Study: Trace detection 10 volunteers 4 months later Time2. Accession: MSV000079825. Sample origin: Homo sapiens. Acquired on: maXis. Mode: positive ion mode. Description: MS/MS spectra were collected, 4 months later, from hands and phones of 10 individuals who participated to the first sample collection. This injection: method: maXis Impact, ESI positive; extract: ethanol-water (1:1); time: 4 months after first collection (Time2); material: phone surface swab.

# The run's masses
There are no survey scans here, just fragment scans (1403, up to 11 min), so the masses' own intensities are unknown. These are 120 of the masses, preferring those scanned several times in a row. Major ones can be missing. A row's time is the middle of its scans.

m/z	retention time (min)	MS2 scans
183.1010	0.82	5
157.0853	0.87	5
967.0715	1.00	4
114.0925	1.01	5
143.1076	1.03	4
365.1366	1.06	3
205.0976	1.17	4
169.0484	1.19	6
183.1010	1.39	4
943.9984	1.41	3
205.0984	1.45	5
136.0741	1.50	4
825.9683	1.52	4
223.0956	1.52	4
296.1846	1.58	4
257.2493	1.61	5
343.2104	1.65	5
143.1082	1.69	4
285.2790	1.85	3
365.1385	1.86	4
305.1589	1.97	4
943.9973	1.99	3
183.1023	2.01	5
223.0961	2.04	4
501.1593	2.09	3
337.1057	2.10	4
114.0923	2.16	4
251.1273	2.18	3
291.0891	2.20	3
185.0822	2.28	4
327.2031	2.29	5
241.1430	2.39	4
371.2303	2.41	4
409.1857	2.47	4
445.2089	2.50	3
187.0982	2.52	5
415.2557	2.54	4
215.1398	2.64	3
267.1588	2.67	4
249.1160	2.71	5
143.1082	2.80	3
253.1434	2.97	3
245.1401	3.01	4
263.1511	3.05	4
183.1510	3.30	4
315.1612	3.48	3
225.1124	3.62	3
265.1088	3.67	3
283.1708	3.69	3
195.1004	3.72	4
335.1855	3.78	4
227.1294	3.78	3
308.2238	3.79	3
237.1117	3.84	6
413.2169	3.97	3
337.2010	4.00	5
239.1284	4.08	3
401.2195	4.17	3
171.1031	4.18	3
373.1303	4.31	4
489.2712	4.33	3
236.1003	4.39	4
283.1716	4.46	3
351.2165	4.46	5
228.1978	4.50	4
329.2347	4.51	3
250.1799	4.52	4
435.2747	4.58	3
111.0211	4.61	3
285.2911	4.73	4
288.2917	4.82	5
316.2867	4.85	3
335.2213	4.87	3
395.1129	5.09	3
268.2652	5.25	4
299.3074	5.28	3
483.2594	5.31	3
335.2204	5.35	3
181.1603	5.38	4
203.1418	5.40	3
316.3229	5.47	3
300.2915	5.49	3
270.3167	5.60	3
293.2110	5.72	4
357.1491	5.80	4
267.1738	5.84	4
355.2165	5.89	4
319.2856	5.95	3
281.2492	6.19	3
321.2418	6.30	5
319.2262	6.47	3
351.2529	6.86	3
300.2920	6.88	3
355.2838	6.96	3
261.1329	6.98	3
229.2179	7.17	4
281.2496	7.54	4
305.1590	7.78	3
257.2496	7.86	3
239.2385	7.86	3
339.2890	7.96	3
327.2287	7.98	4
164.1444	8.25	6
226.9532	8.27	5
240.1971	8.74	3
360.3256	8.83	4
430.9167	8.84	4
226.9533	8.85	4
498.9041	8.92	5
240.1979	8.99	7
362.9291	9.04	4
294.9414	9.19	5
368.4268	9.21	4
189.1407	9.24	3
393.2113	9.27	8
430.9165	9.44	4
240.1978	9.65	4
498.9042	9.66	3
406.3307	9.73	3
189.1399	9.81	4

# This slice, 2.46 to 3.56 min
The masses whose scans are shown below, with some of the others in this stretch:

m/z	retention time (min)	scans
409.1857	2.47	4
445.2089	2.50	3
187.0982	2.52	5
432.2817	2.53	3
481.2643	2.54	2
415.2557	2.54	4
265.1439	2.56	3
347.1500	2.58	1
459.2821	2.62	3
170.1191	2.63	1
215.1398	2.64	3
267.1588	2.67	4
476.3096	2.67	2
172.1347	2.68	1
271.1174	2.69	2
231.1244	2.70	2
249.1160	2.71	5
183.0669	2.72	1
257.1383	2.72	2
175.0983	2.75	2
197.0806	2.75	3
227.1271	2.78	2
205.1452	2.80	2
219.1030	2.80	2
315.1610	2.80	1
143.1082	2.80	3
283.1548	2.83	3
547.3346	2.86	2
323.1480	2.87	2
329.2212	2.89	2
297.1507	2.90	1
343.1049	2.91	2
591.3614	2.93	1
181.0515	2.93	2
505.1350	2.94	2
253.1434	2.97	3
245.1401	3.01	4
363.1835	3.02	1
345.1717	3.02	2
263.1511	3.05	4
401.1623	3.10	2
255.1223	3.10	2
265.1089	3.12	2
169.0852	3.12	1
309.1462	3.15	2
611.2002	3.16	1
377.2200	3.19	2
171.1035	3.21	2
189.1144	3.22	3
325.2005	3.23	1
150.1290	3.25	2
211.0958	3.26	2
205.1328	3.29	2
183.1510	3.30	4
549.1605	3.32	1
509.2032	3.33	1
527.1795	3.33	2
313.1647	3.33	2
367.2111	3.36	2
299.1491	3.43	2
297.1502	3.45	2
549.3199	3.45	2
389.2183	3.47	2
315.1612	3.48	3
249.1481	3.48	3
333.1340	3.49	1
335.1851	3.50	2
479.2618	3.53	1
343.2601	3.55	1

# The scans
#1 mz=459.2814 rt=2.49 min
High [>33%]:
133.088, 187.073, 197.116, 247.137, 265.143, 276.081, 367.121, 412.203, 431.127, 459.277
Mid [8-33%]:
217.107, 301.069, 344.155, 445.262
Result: Ion formula probably C20H43O11+. A better scan would help confirm this. Some main peaks are unassigned, so the spectrum may be mixed.

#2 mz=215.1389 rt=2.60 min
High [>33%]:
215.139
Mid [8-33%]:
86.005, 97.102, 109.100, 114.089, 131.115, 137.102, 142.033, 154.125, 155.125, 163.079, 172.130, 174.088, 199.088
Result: The ion is C10H19N2O3+. A better scan would help confirm this. Some main peaks are unassigned, so the spectrum may be mixed.

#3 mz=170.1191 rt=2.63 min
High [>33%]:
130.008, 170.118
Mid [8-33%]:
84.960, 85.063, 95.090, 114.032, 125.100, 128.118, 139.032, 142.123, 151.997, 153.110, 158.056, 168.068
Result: Ion formula probably C9H16NO2+. Some main peaks are unassigned, so the spectrum may be mixed.

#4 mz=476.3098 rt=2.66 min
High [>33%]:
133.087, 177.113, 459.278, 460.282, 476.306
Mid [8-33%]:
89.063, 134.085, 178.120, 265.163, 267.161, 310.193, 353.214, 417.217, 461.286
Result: [M+NH4]+ of C20H42O11, probably decaethylene glycol, OCCOCCOCCOCCOCCOCCOCCOCCOCCOCCO.

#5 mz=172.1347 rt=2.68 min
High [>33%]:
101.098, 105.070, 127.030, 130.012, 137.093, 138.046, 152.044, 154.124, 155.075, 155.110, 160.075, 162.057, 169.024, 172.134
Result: Ion formula probably C9H18NO2+. Some main peaks are unassigned, so the spectrum may be mixed.

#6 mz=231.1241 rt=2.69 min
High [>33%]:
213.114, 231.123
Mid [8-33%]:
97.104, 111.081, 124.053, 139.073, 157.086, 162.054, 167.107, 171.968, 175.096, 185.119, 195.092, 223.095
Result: Ion formula probably C11H19O5+.

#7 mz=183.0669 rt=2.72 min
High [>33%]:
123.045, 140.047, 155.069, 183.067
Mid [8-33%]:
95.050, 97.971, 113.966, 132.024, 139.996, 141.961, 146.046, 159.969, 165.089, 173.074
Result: C9H11O4+; most likely C9H10O4 as [M+H]+. No structure assigned.

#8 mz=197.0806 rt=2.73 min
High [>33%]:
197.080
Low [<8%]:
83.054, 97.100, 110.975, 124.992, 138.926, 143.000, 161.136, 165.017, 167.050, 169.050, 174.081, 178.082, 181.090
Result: Ion formula probably C10H13O4+. A better scan would help confirm this.

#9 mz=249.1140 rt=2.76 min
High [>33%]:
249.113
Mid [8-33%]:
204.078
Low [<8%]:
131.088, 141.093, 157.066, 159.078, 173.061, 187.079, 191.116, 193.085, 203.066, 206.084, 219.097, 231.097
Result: Ion formula probably C14H17O4+.

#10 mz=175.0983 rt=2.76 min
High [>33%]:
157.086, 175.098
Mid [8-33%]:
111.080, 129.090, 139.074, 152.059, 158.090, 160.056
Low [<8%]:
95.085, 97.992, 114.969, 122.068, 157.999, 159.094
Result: C8H15O4+; most likely C8H14O4 as [M+H]+. No structure assigned.
Peak assignments:
- 95.085 C7H11+ (CH4O4 lost)
- 111.080 C7H11O+ (CH2O2 + H2O lost)
- 129.090 C7H13O2+ (CH2O2 lost)
- 139.074 C8H11O2+ (2 H2O lost)
- 157.086 C8H13O3+ (H2O lost)
- 175.098 C8H15O4+ precursor

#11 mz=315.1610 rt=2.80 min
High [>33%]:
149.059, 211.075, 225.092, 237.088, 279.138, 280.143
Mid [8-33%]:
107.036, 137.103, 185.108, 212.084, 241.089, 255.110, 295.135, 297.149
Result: Ion formula probably C19H23O4+.
Peak assignments:
- 149.059 C9H9O2+
- 211.075 C14H11O2+
- 225.092 C15H13O2+ (C4H10O2 lost)
- 237.088 C16H13O2+
- 279.138 C19H19O2+ (2 H2O lost)
- 297.149 C19H21O3+ (H2O lost)

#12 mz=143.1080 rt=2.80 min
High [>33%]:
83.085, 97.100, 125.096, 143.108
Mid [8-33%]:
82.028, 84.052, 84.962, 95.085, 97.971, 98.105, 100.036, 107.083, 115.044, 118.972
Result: The ion is C8H15O2+.

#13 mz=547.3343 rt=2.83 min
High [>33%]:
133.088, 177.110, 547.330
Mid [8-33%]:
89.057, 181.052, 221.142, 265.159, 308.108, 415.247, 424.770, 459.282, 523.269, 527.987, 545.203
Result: Ion formula probably C24H51O13+. A better scan would help confirm this. Some main peaks are unassigned, so the spectrum may be mixed.

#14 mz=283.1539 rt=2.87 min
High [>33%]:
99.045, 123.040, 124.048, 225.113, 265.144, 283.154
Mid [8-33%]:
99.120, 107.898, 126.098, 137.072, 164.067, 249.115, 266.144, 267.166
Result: Ion formula probably C15H23O5+. Some main peaks are unassigned, so the spectrum may be mixed.

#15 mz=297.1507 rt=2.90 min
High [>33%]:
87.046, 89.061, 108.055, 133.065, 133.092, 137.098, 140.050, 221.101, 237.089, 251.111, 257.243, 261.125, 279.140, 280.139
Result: Ion formula probably C19H21O3+. Some main peaks are unassigned, so the spectrum may be mixed.

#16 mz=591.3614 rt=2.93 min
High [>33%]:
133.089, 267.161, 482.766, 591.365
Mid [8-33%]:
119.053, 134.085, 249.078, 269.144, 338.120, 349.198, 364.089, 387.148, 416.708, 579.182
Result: Ion formula probably C26H55O14+. A better scan would help confirm this. Some main peaks are unassigned, so the spectrum may be mixed.

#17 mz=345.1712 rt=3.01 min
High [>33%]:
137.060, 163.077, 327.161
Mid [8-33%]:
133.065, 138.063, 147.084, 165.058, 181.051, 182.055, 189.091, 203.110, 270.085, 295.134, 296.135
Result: [M+H-H2O]+ of C20H26O6; best candidate, uncertain: Secoisolariciresinol, COc1cc(CC(CO)C(CO)Cc2ccc(O)c(OC)c2)ccc1O. Likely class: Dibenzylbutane lignans.
Peak assignments:
- 133.065 C9H9O+
- 137.060 C8H9O2+
- 163.077 C10H11O2+
- 181.051 C9H9O4+
- 189.091 C12H13O2+
- 295.134 C19H19O3+
- 327.161 C20H23O4+ (H2O lost)
Structure candidates, most likely first:
- Secoisolariciresinol, COc1cc(CC(CO)C(CO)Cc2ccc(O)c(OC)c2)ccc1O as [M+H-H2O]+ 0.55
- 3,4-Divanillyltetrahydrofuran, COc1cc(CC2COCC2Cc2ccc(O)c(OC)c2)ccc1O as [M+H]+ 0.20
- other 0.25

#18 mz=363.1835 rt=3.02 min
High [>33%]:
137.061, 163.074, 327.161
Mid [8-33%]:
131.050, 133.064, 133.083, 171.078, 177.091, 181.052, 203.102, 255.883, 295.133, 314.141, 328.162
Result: Comes out with scan 17, and together they fit one molecule, C20H26O6, as [M+H-H2O]+ there and [M+H]+ here. Tentatively Secoisolariciresinol, COc1cc(CC(CO)C(CO)Cc2ccc(O)c(OC)c2)ccc1O or a related isomer (C20H26O6, [M+H]+).
Peak assignments:
- 131.050 C9H7O+
- 133.064 C9H9O+
- 137.061 C8H9O2+
- 163.074 C10H11O2+
- 171.078 C12H11O+
- 177.091 C11H13O2+
- 295.133 C19H19O3+
- 327.161 C20H23O4+ (2 H2O lost)
Structure candidates for C20H26O6 [M+H]+, most likely first:
- Secoisolariciresinol, COc1cc(CC(CO)C(CO)Cc2ccc(O)c(OC)c2)ccc1O 0.32
- COc1cc(CC(CO)C(CO)Cc2ccc(O)c(CO)c2)ccc1O 0.08
- Tetrahydrodehydrodiconiferyl alcohol, COc1cc(CC(CO)c2cc(CCCO)cc(OC)c2O)ccc1O 0.07
- other 0.53

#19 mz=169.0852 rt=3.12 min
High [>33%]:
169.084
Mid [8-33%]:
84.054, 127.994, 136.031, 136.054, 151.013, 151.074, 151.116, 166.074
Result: Ion formula probably C9H13O3+. A better scan would help confirm this.

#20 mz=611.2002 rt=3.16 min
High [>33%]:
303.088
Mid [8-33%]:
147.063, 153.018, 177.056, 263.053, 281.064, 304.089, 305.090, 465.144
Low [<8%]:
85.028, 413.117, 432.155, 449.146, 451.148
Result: Tentatively Hesperidin, COc1ccc(C2CC(=O)c3c(O)cc(OC4OC(COC5OC(C)C(O)C(O)C5O)C(O)C(O)C4O)cc3O2)cc1O or a related isomer (C28H34O15, [M+H]+). Likely class: Flavonoids.
Peak assignments:
- 85.028 C4H5O2+
- 153.018 C7H5O4+
- 177.056 C10H9O3+
- 263.053 C13H11O6+
- 281.064 C13H13O7+
- 303.088 C16H15O6+
- 449.146 C22H25O10+
- 451.148 C18H27O13+
- 465.144 C22H25O11+

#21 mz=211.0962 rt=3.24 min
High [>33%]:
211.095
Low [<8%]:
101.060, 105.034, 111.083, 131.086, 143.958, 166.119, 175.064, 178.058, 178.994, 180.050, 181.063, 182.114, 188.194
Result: Ion formula probably C11H15O4+. A better scan would help confirm this.

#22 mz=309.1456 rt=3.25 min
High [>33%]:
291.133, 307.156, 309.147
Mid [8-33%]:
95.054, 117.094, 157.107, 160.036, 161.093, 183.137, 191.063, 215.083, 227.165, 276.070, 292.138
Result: Ion formula probably C15H21N2O5+. A better scan would help confirm this.
Peak assignments:
- 161.093 C6H13N2O3+
- 183.137 C11H19O2+
- 215.083 C12H11N2O2+
- 291.133 C15H19N2O4+ (H2O lost)
- 309.147 C15H21N2O5+ precursor

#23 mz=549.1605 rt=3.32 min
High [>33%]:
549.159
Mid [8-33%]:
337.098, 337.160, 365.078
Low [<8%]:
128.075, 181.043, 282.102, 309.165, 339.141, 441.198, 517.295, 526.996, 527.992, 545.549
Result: The ion is C24H30NaO13+. Another ion of the same compound would help confirm this.

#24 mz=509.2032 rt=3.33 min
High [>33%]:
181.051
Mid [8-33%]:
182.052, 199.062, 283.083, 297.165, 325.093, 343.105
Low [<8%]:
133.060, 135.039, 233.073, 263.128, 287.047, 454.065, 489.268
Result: Ion formula probably C25H33O11+.
Peak assignments:
- 181.051 C9H9O4+
- 199.062 C9H11O5+
- 263.128 C15H19O4+
- 283.083 C13H15O7+
- 297.165 C23H21+
- 325.093 C15H17O8+
- 343.105 C15H19O9+

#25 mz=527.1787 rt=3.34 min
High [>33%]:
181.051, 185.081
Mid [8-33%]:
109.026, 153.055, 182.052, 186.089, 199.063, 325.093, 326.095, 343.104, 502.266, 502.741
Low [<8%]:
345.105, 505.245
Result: Ion formula probably C24H31O13+.
Peak assignments:
- 153.055 C8H9O3+
- 181.051 C9H9O4+
- 185.081 C9H13O4+
- 325.093 C15H17O8+
- 343.104 C15H19O9+
- 345.105 C11H21O12+
Structure candidates for C24H30O13 [M+H]+, most likely first:
- COc1cc(C(=O)OCC2OC(Oc3cc(OC)c(OC)c(OC)c3)C(O)C(O)C2O)cc(OC)c1O 0.29
- COc1cc(OC)c(OC2OC(COC(=O)c3cc(OC)c(O)c(OC)c3)C(O)C(O)C2O)c(OC)c1 (in silico) 0.04
- other 0.67

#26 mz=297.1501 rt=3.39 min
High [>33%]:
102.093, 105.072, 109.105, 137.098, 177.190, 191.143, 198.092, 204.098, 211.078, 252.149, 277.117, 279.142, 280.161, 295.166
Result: Ion formula probably C19H21O3+. A better scan would help confirm this. Some main peaks are unassigned, so the spectrum may be mixed.

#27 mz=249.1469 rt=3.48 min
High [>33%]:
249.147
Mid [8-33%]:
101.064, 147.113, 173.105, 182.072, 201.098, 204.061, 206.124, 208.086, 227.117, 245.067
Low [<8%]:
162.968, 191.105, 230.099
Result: Ion formula probably C15H21O3+. Another ion of the same compound would help confirm this.

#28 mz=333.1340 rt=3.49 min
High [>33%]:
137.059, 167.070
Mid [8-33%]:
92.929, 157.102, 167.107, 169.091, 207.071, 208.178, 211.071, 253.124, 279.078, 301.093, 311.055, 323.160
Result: Ion formula probably C18H21O6+. Some main peaks are unassigned, so the spectrum may be mixed.

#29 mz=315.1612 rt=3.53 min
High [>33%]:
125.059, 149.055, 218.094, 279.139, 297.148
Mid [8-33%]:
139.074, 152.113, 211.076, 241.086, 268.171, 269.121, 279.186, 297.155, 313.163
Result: Ion formula probably C19H23O4+.

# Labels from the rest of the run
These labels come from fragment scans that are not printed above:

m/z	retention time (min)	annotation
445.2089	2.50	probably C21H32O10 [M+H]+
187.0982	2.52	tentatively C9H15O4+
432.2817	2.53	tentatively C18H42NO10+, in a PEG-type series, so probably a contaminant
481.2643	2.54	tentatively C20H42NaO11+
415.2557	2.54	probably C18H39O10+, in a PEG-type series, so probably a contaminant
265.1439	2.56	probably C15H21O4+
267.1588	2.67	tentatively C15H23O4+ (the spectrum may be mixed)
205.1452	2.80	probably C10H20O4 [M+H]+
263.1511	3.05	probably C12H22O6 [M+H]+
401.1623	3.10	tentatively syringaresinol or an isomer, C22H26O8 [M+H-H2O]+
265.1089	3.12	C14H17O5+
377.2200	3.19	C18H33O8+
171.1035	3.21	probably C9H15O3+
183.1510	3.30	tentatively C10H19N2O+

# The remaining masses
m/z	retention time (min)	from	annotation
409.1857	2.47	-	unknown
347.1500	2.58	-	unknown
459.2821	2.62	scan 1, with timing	probably [M+H]+ of the molecule that gives 476.3096 (likely decaethylene glycol), usually a lab contaminant
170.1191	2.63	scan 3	tentatively C9H16NO2+ (the spectrum may be mixed)
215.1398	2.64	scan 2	probably C10H19N2O3+ (the spectrum may be mixed)
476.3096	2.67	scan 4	likely decaethylene glycol, C20H42O11 [M+NH4]+, usually a lab contaminant
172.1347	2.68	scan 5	tentatively C9H18NO2+ (the spectrum may be mixed)
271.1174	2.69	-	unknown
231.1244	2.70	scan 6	tentatively C11H19O5+
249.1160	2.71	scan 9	tentatively C14H17O4+
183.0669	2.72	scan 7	probably C9H10O4 [M+H]+
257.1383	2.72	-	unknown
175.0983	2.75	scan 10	probably C8H14O4 [M+H]+
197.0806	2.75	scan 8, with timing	tentatively C10H13O4+, though it may just be [M+Na]+ of the molecule that gives 175.0983 (C8H14O4)
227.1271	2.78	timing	probably [M+Na]+ of the molecule that gives 205.1452 (C10H20O4)
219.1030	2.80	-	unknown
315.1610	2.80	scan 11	tentatively C19H23O4+
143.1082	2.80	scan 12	probably C8H15O2+
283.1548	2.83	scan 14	tentatively C15H23O5+ (the spectrum may be mixed)
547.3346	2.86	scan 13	tentatively C24H51O13+ (the spectrum may be mixed), in a PEG-type series, so probably a contaminant
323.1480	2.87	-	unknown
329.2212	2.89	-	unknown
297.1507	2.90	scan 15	tentatively C19H21O3+ (the spectrum may be mixed)
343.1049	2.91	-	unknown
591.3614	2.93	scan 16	tentatively C26H55O14+ (the spectrum may be mixed), in a PEG-type series, so probably a contaminant
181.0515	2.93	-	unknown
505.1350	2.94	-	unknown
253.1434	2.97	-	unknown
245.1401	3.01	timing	probably [M+H-H2O]+ of the molecule that gives 263.1511 (C12H22O6)
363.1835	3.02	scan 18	tentatively Secoisolariciresinol or an isomer, C20H26O6 [M+H]+
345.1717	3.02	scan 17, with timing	probably [M+H-H2O]+ of the molecule that gives 363.1835 (tentatively Secoisolariciresinol or an isomer)
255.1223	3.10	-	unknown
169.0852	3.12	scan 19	tentatively C9H13O3+
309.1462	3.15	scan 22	tentatively C15H21N2O5+
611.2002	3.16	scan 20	tentatively Hesperidin or an isomer, C28H34O15 [M+H]+
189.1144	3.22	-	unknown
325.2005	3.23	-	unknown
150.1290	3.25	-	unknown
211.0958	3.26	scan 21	tentatively C11H15O4+
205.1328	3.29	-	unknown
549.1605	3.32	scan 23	probably C24H30NaO13+
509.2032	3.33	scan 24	tentatively C25H33O11+
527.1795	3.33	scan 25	tentatively C24H31O13+
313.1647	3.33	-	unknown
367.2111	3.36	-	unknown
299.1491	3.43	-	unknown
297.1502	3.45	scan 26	tentatively C19H21O3+ (the spectrum may be mixed)
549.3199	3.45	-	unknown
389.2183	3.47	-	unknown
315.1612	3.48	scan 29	tentatively C19H23O4+
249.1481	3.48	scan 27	tentatively C15H21O3+
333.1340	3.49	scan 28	tentatively C18H21O6+ (the spectrum may be mixed)
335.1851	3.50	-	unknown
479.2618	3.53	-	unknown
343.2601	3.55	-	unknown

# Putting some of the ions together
- At 2.67 min, 2 masses probably come from one molecule, likely decaethylene glycol (C20H42O11), usually a lab contaminant: 476.3096 [M+NH4]+ and 459.2821 [M+H]+.
- At 2.80 min, 2 masses probably come from one molecule, C10H20O4: 205.1452 [M+H]+ and 227.1271 [M+Na]+.
- At 3.02 min, 2 masses probably come from one molecule, tentatively Secoisolariciresinol or an isomer (C20H26O6): 363.1835 [M+H]+ and 345.1717 [M+H-H2O]+.
- At 3.05 min, 2 masses probably come from one molecule, C12H22O6: 263.1511 [M+H]+ and 245.1401 [M+H-H2O]+.